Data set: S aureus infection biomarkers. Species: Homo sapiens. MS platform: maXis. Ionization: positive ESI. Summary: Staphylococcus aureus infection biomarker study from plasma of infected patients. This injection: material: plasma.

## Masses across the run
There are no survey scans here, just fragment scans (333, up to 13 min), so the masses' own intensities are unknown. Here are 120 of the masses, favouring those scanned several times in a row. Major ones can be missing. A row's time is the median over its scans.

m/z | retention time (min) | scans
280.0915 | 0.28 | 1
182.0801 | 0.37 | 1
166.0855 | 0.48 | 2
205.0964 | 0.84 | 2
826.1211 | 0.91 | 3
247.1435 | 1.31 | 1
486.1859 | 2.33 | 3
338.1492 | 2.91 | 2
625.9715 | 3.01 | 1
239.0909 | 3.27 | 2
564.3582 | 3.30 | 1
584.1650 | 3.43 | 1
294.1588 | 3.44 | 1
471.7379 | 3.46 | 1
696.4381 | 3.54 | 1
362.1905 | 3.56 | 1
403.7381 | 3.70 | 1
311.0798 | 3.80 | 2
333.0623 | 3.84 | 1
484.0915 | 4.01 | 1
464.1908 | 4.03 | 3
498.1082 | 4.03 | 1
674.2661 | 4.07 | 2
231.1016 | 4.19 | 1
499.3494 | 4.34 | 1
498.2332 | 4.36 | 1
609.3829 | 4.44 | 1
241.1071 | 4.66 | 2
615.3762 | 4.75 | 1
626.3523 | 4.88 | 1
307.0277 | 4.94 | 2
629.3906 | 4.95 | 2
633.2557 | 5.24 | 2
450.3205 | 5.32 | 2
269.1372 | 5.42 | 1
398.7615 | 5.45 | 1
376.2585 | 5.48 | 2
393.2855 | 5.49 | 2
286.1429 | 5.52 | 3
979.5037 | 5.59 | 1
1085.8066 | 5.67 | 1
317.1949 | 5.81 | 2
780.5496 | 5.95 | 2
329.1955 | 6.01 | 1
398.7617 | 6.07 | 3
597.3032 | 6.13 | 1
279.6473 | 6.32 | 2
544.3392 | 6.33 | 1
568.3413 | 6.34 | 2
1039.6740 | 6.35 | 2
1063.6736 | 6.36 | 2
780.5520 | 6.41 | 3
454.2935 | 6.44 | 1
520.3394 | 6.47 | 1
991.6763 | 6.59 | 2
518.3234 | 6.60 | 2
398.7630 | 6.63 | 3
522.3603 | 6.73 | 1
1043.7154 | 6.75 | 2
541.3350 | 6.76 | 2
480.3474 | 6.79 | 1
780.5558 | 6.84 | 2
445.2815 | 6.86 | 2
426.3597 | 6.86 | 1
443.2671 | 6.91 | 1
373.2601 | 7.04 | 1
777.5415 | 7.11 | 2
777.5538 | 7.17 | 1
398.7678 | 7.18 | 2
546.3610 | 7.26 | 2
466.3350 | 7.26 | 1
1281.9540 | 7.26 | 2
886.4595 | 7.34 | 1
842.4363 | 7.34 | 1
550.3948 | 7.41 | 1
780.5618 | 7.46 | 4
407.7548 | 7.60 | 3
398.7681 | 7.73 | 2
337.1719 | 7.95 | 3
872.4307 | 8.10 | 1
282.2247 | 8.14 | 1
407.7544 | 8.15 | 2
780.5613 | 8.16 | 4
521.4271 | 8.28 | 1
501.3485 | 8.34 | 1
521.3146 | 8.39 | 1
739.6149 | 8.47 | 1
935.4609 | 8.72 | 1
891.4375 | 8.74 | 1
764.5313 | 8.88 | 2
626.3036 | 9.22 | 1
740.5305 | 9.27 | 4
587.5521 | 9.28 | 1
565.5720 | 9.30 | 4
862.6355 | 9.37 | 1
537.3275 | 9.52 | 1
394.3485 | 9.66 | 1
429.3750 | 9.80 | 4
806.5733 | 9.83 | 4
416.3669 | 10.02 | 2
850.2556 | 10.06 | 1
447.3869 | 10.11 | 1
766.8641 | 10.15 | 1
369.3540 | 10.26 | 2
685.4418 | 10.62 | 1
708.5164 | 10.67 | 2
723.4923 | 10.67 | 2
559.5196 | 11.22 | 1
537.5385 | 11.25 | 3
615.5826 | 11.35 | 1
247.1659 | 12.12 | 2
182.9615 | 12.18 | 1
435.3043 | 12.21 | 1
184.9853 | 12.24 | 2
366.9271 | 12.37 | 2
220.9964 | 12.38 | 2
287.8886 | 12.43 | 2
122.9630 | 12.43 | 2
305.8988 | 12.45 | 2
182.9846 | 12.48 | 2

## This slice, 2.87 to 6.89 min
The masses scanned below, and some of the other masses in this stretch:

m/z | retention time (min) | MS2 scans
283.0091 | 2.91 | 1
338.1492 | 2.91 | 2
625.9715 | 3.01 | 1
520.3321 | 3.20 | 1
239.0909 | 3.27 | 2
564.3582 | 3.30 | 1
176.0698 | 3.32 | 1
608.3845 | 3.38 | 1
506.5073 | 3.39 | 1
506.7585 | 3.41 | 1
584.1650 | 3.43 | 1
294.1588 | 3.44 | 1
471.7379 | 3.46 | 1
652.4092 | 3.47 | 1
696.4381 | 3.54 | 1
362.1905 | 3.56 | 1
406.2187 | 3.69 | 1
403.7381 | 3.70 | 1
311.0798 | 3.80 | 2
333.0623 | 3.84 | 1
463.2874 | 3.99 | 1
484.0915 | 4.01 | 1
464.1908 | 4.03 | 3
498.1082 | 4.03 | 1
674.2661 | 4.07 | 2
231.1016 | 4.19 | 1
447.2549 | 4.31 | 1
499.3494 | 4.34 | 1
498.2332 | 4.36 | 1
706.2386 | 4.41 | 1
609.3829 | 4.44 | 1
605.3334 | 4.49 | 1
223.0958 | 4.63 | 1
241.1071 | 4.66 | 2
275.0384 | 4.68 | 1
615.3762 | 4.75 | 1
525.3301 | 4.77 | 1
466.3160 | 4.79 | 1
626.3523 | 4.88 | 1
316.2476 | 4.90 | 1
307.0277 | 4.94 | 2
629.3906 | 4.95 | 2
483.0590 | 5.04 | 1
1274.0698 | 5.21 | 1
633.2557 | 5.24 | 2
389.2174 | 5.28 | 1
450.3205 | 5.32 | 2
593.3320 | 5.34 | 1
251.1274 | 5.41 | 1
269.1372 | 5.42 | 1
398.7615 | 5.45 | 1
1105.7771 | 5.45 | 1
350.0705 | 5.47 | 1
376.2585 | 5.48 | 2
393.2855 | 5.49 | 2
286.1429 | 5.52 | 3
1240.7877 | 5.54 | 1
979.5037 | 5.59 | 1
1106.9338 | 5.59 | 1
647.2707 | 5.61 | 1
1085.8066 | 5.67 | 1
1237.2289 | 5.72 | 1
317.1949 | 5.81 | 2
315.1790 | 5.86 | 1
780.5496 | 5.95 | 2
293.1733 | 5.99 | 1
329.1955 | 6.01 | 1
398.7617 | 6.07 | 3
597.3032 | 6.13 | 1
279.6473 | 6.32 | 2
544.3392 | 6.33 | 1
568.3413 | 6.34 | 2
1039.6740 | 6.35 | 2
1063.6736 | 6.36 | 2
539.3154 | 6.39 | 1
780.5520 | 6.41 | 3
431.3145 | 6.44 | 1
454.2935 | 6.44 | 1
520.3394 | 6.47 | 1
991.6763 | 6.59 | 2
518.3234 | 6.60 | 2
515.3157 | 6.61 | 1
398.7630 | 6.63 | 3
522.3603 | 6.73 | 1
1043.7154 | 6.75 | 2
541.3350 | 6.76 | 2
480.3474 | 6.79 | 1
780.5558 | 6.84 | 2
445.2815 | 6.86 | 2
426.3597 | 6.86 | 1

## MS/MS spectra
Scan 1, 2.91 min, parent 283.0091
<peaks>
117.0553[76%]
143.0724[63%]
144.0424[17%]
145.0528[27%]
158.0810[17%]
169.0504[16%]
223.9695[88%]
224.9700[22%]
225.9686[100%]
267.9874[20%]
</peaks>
Ion C11H12BrN2O2+, likely [M+H]+ of C11H11BrN2O2; structure open. This scan alone may not settle the call. Estimated probability 0.91.
Ranked candidates for C11H11BrN2O2 [M+H]+: 5-Bromo-tryptophan, NC(Cc1c[nH]c2ccc(Br)cc12)C(=O)O, p=41%; 2-amino-3-(6-bromo-1H-indol-3-yl)propanoic acid, NC(Cc1c[nH]c2cc(Br)ccc12)C(=O)O, p=14%; something else, p=45%

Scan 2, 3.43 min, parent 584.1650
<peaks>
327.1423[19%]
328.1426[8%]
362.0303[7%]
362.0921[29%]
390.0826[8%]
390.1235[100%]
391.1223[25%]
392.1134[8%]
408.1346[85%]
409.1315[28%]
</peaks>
Mass differences fit C6H8O6 to 408.1346. Ranked ion formulas (unconfirmed): C25H30NO15+ 0.10.

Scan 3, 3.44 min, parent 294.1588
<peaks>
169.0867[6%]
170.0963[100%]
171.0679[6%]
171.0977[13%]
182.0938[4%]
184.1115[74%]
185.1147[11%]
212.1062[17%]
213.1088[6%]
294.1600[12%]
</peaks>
ondansetron, C18H19N3O, [M+H]+, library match (level 2). SMILES n1ccn(CC2CCc3c(c4ccccc4n3C)C2=O)c1C

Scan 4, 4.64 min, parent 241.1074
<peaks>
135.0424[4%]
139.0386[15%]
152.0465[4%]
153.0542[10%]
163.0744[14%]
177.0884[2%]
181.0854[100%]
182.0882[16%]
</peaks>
Mass differences fit C2H4O2 to 181.0854. [M+H]+ of C12H16O5; best candidate, uncertain: CMPF, CCCc1oc(CCC(=O)O)c(C(=O)O)c1C. Estimated probability 0.68.
Ranked candidates for C12H16O5 [M+H]+: CMPF, CCCc1oc(CCC(=O)O)c(C(=O)O)c1C, p=68%; 3-methyl-5-carboxypropyl-2-furanpropanoic acid, Cc1cc(CCCC(=O)O)oc1CCC(=O)O, p=4%; something else, p=28%

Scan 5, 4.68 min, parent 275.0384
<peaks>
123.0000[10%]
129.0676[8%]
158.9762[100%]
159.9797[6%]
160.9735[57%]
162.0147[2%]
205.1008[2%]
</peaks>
Tentative composition C16H13Cl2+. Estimated probability 0.65.

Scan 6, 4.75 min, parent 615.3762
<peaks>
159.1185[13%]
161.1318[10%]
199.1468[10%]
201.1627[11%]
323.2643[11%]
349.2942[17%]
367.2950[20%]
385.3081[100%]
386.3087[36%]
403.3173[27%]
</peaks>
Ion C32H55O11+, likely [M+H]+ of C32H54O11; structure open. Estimated probability 0.90.

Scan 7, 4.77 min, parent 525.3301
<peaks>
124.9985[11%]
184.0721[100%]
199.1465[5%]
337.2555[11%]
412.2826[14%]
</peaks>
Tentative composition C24H50N2O8P+. Estimated probability 0.64.

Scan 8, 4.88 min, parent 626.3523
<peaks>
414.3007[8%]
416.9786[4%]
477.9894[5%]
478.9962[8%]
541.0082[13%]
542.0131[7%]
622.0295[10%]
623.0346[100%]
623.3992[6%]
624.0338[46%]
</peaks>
Tentative composition C32H52NO11+. This scan alone may not settle the call. Much of the strong signal is not assigned to this ion.

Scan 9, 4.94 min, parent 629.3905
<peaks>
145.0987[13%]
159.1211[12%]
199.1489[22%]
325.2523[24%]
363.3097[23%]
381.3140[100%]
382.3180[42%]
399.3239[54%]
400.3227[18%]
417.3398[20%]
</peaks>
Ion C33H57O11+, likely [M+H]+ of C33H56O11; structure open. Estimated probability 0.91. Class: Steroids and steroid derivatives.

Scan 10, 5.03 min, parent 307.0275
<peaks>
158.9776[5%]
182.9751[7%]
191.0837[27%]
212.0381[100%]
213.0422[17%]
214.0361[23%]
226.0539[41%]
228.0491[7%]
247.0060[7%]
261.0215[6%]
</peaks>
Ion C16H13Cl2O2+, likely [M+H]+ of C16H12Cl2O2; structure open. Estimated probability 0.88.

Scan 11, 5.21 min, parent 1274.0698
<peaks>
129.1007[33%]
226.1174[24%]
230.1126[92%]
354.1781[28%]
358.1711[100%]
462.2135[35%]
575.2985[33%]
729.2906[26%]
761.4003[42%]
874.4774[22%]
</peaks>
No confident match or formula.

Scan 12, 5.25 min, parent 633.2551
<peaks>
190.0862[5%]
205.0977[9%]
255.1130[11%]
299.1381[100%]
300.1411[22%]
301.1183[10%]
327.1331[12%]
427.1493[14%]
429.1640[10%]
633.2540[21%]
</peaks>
Tentative composition C33H37N4O9+. Estimated probability 0.66.

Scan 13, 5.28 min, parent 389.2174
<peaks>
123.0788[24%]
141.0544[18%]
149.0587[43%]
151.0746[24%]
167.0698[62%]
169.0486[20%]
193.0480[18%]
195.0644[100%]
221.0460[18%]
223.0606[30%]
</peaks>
Ion C19H33O8+, likely [M+H]+ of C19H32O8; structure open. This scan alone may not settle the call. Estimated probability 0.77.
Ranked candidates for C19H32O8 [M+H]+: CC(C)(COC(=O)CCCCCCCC(=O)O)COC(=O)CCCC(=O)O (in silico), p=12%; something else, p=88%

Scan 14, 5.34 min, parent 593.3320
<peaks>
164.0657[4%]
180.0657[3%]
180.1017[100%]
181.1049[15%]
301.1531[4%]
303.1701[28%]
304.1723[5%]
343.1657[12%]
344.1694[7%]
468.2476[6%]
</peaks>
[M+H]+ of C33H44N4O6; best candidate, uncertain: Urobilinogen, CCC1=C(C)C(Cc2[nH]c(Cc3[nH]c(CC4NC(=O)C(C)=C4CC)c(C)c3CCC(=O)O)c(CCC(=O)O)c2C)NC1=O. Estimated probability 0.64.
Ranked candidates for C33H44N4O6 [M+H]+: Urobilinogen, CCC1=C(C)C(Cc2[nH]c(Cc3[nH]c(CC4NC(=O)C(C)=C4CC)c(C)c3CCC(=O)O)c(CCC(=O)O)c2C)NC1=O, p=64%; CCC1=C(C)C(Cc2[nH]c(Cc3[nH]c(CC4NC(=O)C(CC)=C4C)c(C)c3CCC(=O)O)c(CCC(=O)O)c2C)NC1=O, p=6%; something else, p=30%

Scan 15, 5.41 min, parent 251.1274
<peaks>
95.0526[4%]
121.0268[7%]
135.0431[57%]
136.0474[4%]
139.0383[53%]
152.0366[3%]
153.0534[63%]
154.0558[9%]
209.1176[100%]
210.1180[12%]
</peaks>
Mass differences fit C2H2O to 209.1176. Ion C14H19O4+, likely [M+H]+ of C14H18O4; structure open. Estimated probability 0.79.

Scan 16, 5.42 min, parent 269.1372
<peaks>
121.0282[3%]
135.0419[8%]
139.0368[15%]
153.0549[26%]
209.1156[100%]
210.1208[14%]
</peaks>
Mass differences fit C2H4O2 to 209.1156. [M+H]+ of C14H20O5; best candidate, uncertain: CCCCCc1oc(CCC(=O)O)c(C(=O)O)c1C. Estimated probability 0.61.
Ranked candidates for C14H20O5 [M+H]+: CCCCCc1oc(CCC(=O)O)c(C(=O)O)c1C, p=61%; something else, p=39%

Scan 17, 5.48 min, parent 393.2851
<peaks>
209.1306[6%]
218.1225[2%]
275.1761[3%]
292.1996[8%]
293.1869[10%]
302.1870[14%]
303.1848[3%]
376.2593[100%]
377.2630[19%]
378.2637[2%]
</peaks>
Mass differences fit NH3 to 376.2593. [M+NH4]+ of C21H33N3O3; best candidate, uncertain: CC(C)(C)C(=O)Nc1cc(NC(=O)C(C)(C)C)cc(NC(=O)C(C)(C)C)c1. Estimated probability 0.67.
Ranked candidates for C21H33N3O3 [M+NH4]+: CC(C)(C)C(=O)Nc1cc(NC(=O)C(C)(C)C)cc(NC(=O)C(C)(C)C)c1, p=67%; N-[3,5-bis(2-methylbutanoylamino)phenyl]-2-methylbutanamide, CCC(C)C(=O)Nc1cc(NC(=O)C(C)CC)cc(NC(=O)C(C)CC)c1, p=5%; something else, p=28%

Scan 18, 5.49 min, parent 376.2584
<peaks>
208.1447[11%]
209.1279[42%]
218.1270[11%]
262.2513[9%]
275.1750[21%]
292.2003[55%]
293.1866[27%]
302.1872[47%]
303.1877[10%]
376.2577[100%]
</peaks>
Appears at about the same time as scan 17, and the two masses fit one molecule, C21H33N3O3, as [M+NH4]+ there and [M+H]+ here. [M+H]+ of C21H33N3O3; best candidate, uncertain: CC(C)(C)C(=O)Nc1cc(NC(=O)C(C)(C)C)cc(NC(=O)C(C)(C)C)c1. Estimated probability 0.70.
Ranked candidates for C21H33N3O3 [M+H]+: CC(C)(C)C(=O)Nc1cc(NC(=O)C(C)(C)C)cc(NC(=O)C(C)(C)C)c1, p=70%; something else, p=30%

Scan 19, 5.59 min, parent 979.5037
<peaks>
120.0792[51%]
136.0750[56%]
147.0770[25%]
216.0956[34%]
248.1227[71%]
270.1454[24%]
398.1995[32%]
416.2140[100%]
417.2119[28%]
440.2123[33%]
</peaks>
Not annotated.

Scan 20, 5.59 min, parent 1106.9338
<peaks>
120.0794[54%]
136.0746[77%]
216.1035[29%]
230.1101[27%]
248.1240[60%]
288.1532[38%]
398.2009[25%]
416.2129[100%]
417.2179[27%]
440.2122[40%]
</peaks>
No confident match or formula.

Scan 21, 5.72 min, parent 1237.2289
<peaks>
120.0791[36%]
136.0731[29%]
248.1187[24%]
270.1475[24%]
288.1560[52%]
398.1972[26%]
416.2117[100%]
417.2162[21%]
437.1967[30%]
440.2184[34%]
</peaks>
Not annotated.

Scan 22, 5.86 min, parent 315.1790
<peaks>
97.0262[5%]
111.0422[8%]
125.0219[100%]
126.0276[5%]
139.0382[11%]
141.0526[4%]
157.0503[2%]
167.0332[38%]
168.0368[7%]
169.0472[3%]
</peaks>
Tentative composition C16H27O6+. Estimated probability 0.59.

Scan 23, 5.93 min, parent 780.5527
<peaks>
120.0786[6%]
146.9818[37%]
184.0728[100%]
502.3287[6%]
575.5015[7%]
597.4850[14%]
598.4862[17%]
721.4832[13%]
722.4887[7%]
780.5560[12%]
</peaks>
Mass differences fit C3H9N to 721.4832. Tentative composition C42H80NNaO8P+. Estimated probability 0.62. Class: Glycerophospholipids.

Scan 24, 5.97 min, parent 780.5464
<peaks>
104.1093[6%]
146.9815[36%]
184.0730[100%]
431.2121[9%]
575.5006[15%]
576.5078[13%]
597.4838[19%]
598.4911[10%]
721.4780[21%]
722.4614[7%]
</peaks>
Mass differences fit C3H9N to 721.4780. Tentative composition C42H80NNaO8P+. Estimated probability 0.62.

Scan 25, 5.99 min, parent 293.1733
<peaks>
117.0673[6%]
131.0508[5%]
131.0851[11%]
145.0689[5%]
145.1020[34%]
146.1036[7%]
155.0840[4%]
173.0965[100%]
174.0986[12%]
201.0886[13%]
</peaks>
Ion C17H25O4+, likely [M+H]+ of C17H24O4; structure open. Estimated probability 0.89.
Ranked candidates for C17H24O4 [M+H]+: diethyl 2-benzylhexanedioate, CCOC(=O)CCCC(Cc1ccccc1)C(=O)OCC, p=7%; diethyl 2-ethyl-2-(2-phenylethyl)propanedioate, CCOC(=O)C(CC)(CCc1ccccc1)C(=O)OCC, p=4%; something else, p=89%

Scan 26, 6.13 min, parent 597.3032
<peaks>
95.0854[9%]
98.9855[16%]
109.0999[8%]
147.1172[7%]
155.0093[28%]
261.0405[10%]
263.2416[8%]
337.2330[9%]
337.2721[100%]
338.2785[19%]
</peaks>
Tentatively the lipid LPI 18:2 (C27H49O12P, [M+H]+). Estimated probability 0.64.

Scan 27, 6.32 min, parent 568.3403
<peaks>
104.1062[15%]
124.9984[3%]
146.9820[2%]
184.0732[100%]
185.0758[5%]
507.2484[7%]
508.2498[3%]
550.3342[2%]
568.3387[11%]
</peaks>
Probably LPC 22:6, C30H50NO7P, as [M+H]+. Estimated probability 0.86.

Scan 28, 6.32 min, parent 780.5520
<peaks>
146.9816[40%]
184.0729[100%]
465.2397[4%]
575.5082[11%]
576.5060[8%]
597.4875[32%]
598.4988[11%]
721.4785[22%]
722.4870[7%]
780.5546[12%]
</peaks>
Mass differences fit C3H9N to 721.4785. Tentative composition C42H80NNaO8P+. Estimated probability 0.62.

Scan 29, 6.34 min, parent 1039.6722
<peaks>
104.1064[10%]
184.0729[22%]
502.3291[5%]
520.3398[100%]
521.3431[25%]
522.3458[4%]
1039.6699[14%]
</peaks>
Tentative composition C52H101N2O14P2+. Much of the strong signal is not assigned to this ion.

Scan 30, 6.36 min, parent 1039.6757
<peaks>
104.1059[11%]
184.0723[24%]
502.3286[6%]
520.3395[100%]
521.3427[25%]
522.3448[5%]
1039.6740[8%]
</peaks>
Tentative composition C52H101N2O14P2+. Much of the strong signal is not assigned to this ion.

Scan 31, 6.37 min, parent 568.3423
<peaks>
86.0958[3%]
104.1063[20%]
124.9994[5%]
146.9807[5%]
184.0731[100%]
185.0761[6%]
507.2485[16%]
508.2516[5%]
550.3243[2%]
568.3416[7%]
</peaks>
Probably LPC 22:6, C30H50NO7P, as [M+H]+. Estimated probability 0.86.

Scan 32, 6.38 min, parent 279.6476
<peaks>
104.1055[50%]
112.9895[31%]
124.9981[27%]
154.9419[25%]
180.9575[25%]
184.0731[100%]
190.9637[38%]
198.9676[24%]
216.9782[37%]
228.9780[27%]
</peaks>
No annotation.

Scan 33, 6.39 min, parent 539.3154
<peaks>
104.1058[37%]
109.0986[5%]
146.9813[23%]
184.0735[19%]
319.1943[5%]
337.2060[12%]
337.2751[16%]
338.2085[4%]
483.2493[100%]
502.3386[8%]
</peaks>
Mass differences fit C4H8 to 483.2493. Tentative composition C26H49N2NaO6P+. Another ion of the same compound would help confirm this. Estimated probability 0.75.

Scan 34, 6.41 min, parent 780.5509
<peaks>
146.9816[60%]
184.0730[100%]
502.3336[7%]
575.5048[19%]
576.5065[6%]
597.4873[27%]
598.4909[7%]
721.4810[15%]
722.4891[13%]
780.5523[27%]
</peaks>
Mass differences fit C3H9N to 721.4810. Tentative composition C42H80NNaO8P+. Estimated probability 0.62.

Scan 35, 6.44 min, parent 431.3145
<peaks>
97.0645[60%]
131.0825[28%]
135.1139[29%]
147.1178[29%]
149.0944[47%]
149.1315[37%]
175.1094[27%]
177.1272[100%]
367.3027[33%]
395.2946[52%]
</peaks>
Mass differences fit 2 H2O to 395.2946. [M+H]+ of C27H42O4, probably CC(CCCC(C)C1CCC2C3C(O)CC4=CC(=O)CCC4(C)C3CCC12C)C(=O)O. Estimated probability 0.80.
Ranked candidates for C27H42O4 [M+H]+: CC(CCCC(C)C1CCC2C3C(O)CC4=CC(=O)CCC4(C)C3CCC12C)C(=O)O, p=80%; CC(CCCC(C)C1CCC2C3CCC4=CC(=O)C(O)CC4(C)C3CCC12C)C(=O)O, p=7%; something else, p=13%

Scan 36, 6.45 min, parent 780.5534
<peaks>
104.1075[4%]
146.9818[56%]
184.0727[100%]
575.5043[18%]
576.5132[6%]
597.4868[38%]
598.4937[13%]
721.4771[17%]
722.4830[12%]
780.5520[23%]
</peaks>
Mass differences fit C3H9N to 721.4771. Tentative composition C42H80NNaO8P+. Estimated probability 0.62. Class: Glycerophospholipids.

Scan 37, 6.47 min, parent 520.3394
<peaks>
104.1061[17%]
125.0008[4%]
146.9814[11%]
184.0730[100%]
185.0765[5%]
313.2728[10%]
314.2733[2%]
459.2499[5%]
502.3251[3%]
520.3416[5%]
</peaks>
Tentatively the lipid LPC 18:2 (C26H50NO7P, [M+H]+). Estimated probability 0.54.

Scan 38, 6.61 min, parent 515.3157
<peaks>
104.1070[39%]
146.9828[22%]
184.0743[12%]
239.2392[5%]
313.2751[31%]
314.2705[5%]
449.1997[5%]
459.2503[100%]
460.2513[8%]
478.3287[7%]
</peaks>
Mass differences fit C4H8 to 459.2503. Fragments with one fitting formula: 104.1070 C5H14NO+. Often a marker: 104.1070 (choline); isomers are possible.

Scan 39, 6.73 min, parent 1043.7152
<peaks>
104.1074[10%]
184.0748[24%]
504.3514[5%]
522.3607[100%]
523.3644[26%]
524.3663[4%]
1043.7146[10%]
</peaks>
Ion formula C52H105N2O14P2+; adduct and structure open. Much of the strong signal is not assigned to this ion.

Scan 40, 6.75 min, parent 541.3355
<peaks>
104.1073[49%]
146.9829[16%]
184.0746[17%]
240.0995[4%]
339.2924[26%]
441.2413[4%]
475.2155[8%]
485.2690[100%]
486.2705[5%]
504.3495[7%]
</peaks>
Mass differences fit C4H8 to 485.2690. Fragments with one fitting formula: 104.1073 C5H14NO+. Often a marker: 104.1073 (choline); isomers are possible.

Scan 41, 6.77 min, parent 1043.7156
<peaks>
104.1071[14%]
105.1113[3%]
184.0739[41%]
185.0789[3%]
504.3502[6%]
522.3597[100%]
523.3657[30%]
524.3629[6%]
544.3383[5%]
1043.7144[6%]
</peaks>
Ion formula C52H105N2O14P2+; adduct and structure open. Much of the strong signal is not assigned to this ion.

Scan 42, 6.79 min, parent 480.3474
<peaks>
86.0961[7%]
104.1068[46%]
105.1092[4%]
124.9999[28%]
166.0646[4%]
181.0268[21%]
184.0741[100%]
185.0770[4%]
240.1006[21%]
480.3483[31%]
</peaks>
Ion formula C24H51NO6P+; adduct and structure open.

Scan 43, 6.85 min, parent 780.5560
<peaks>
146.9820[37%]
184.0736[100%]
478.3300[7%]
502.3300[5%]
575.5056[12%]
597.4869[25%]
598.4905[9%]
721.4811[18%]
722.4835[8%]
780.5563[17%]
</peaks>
Mass differences fit C3H9N to 721.4811. Tentative composition C42H80NNaO8P+. Estimated probability 0.62.

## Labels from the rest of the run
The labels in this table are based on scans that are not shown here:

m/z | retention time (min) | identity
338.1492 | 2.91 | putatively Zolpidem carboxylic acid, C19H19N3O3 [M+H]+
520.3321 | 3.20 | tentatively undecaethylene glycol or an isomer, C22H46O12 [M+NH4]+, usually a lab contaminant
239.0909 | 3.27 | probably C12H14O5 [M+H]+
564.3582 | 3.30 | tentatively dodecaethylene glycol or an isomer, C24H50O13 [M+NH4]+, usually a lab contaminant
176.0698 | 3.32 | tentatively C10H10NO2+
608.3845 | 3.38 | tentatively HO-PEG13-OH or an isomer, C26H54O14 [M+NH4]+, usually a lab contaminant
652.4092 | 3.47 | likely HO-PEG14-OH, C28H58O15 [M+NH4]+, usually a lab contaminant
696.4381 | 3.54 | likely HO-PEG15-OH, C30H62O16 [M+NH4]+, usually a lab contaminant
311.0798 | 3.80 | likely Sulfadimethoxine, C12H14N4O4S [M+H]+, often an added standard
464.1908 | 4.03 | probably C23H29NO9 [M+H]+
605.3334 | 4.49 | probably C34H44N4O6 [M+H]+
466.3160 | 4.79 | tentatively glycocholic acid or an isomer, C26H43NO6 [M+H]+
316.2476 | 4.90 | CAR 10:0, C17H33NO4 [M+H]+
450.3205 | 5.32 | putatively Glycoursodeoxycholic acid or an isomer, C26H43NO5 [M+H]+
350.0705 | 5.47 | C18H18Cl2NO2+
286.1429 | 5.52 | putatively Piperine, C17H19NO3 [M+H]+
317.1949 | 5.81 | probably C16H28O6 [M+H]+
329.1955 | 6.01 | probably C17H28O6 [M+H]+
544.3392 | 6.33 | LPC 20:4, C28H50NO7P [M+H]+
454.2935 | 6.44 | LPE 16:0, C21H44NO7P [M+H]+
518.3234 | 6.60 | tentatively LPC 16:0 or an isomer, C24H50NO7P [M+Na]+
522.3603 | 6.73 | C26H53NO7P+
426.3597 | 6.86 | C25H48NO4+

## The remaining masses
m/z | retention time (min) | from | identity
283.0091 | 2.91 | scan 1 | probably C11H11BrN2O2 [M+H]+
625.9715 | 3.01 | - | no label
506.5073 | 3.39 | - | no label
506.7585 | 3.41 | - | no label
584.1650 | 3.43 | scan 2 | no label
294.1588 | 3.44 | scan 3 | putatively ondansetron, C18H19N3O [M+H]+
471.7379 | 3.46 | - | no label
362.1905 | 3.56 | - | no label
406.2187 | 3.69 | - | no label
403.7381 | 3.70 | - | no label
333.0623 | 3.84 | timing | probably [M+Na]+ of the molecule that gives 311.0798 (likely Sulfadimethoxine), often an added standard
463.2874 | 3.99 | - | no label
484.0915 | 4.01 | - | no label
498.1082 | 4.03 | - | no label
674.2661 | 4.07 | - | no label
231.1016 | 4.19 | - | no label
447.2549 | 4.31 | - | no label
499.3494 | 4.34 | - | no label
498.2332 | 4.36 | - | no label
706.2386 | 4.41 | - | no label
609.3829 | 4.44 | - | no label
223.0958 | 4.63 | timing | probably [M+H-H2O]+ of the molecule that gives 241.1071 (tentatively CMPF)
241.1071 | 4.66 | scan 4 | tentatively CMPF, C12H16O5 [M+H]+
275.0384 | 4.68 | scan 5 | tentatively C16H13Cl2+
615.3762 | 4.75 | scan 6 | probably C32H54O11 [M+H]+
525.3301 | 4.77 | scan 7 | tentatively C24H50N2O8P+
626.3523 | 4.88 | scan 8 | tentatively C32H52NO11+ (the spectrum may be mixed)
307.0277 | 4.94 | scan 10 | probably C16H12Cl2O2 [M+H]+
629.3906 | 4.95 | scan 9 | probably C33H56O11 [M+H]+
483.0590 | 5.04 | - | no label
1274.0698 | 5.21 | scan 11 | no label
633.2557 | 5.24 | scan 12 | tentatively C33H37N4O9+
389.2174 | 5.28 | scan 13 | probably C19H32O8 [M+H]+
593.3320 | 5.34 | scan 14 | tentatively Urobilinogen, C33H44N4O6 [M+H]+
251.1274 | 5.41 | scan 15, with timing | probably [M+H-H2O]+ of the molecule that gives 269.1372 (tentatively CCCCCc1oc(CCC(=O)O)c(C(=O)O)c1C)
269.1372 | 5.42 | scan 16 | tentatively CCCCCc1oc(CCC(=O)O)c(C(=O)O)c1C, C14H20O5 [M+H]+
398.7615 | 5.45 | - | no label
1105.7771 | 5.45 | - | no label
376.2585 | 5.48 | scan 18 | tentatively CC(C)(C)C(=O)Nc1cc(NC(=O)C(C)(C)C)cc(NC(=O)C(C)(C)C)c1, C21H33N3O3 [M+H]+, usually a lab contaminant
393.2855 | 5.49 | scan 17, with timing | probably [M+NH4]+ of the molecule that gives 376.2585 (C21H33N3O3), usually a lab contaminant
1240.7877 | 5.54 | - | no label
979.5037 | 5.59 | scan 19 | no label
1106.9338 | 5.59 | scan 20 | no label
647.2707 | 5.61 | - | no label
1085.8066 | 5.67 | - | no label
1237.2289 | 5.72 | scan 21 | no label
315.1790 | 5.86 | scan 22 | tentatively C16H27O6+
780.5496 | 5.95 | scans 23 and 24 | tentatively C42H80NNaO8P+
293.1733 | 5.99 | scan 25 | probably C17H24O4 [M+H]+
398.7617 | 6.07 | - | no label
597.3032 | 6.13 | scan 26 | tentatively LPI 18:2, C27H49O12P [M+H]+
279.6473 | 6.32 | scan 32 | no label
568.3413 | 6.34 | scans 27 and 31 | likely LPC 22:6, C30H50NO7P [M+H]+
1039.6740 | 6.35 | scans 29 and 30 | tentatively C52H101N2O14P2+ (the spectrum may be mixed)
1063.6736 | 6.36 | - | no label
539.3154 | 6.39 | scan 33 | tentatively C26H49N2NaO6P+
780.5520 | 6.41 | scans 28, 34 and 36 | tentatively C42H80NNaO8P+
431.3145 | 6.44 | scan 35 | likely CC(CCCC(C)C1CCC2C3C(O)CC4=CC(=O)CCC4(C)C3CCC12C)C(=O)O, C27H42O4 [M+H]+
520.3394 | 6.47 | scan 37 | tentatively LPC 18:2, C26H50NO7P [M+H]+
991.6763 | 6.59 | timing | probably [2M+H]+ of the molecule that gives 518.3234 (tentatively LPC 16:0 or an isomer)
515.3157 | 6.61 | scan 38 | no label
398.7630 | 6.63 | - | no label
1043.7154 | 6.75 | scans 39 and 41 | probably C52H105N2O14P2+ (the spectrum may be mixed)
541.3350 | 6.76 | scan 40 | no label
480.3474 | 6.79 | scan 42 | probably C24H51NO6P+
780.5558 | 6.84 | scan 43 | tentatively C42H80NNaO8P+
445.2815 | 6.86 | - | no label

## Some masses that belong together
- At 3.80 min, 2 masses probably come from one molecule, likely Sulfadimethoxine (C12H14N4O4S), often an added standard: 311.0798 [M+H]+ and 333.0623 [M+Na]+.
- At 4.66 min, 2 masses probably come from one molecule, tentatively CMPF (C12H16O5): 241.1071 [M+H]+ and 223.0958 [M+H-H2O]+.
- At 5.42 min, 2 masses probably come from one molecule, tentatively CCCCCc1oc(CCC(=O)O)c(C(=O)O)c1C (C14H20O5): 269.1372 [M+H]+ and 251.1274 [M+H-H2O]+.
- At 5.48 min, 2 masses probably come from one molecule, tentatively CC(C)(C)C(=O)Nc1cc(NC(=O)C(C)(C)C)cc(NC(=O)C(C)(C)C)c1 (C21H33N3O3), usually a lab contaminant: 376.2585 [M+H]+ and 393.2855 [M+NH4]+.
- At 6.60 min, 2 masses probably come from one molecule, tentatively LPC 16:0 or an isomer (C24H50NO7P): 518.3234 [M+Na]+ and 991.6763 [2M+H]+.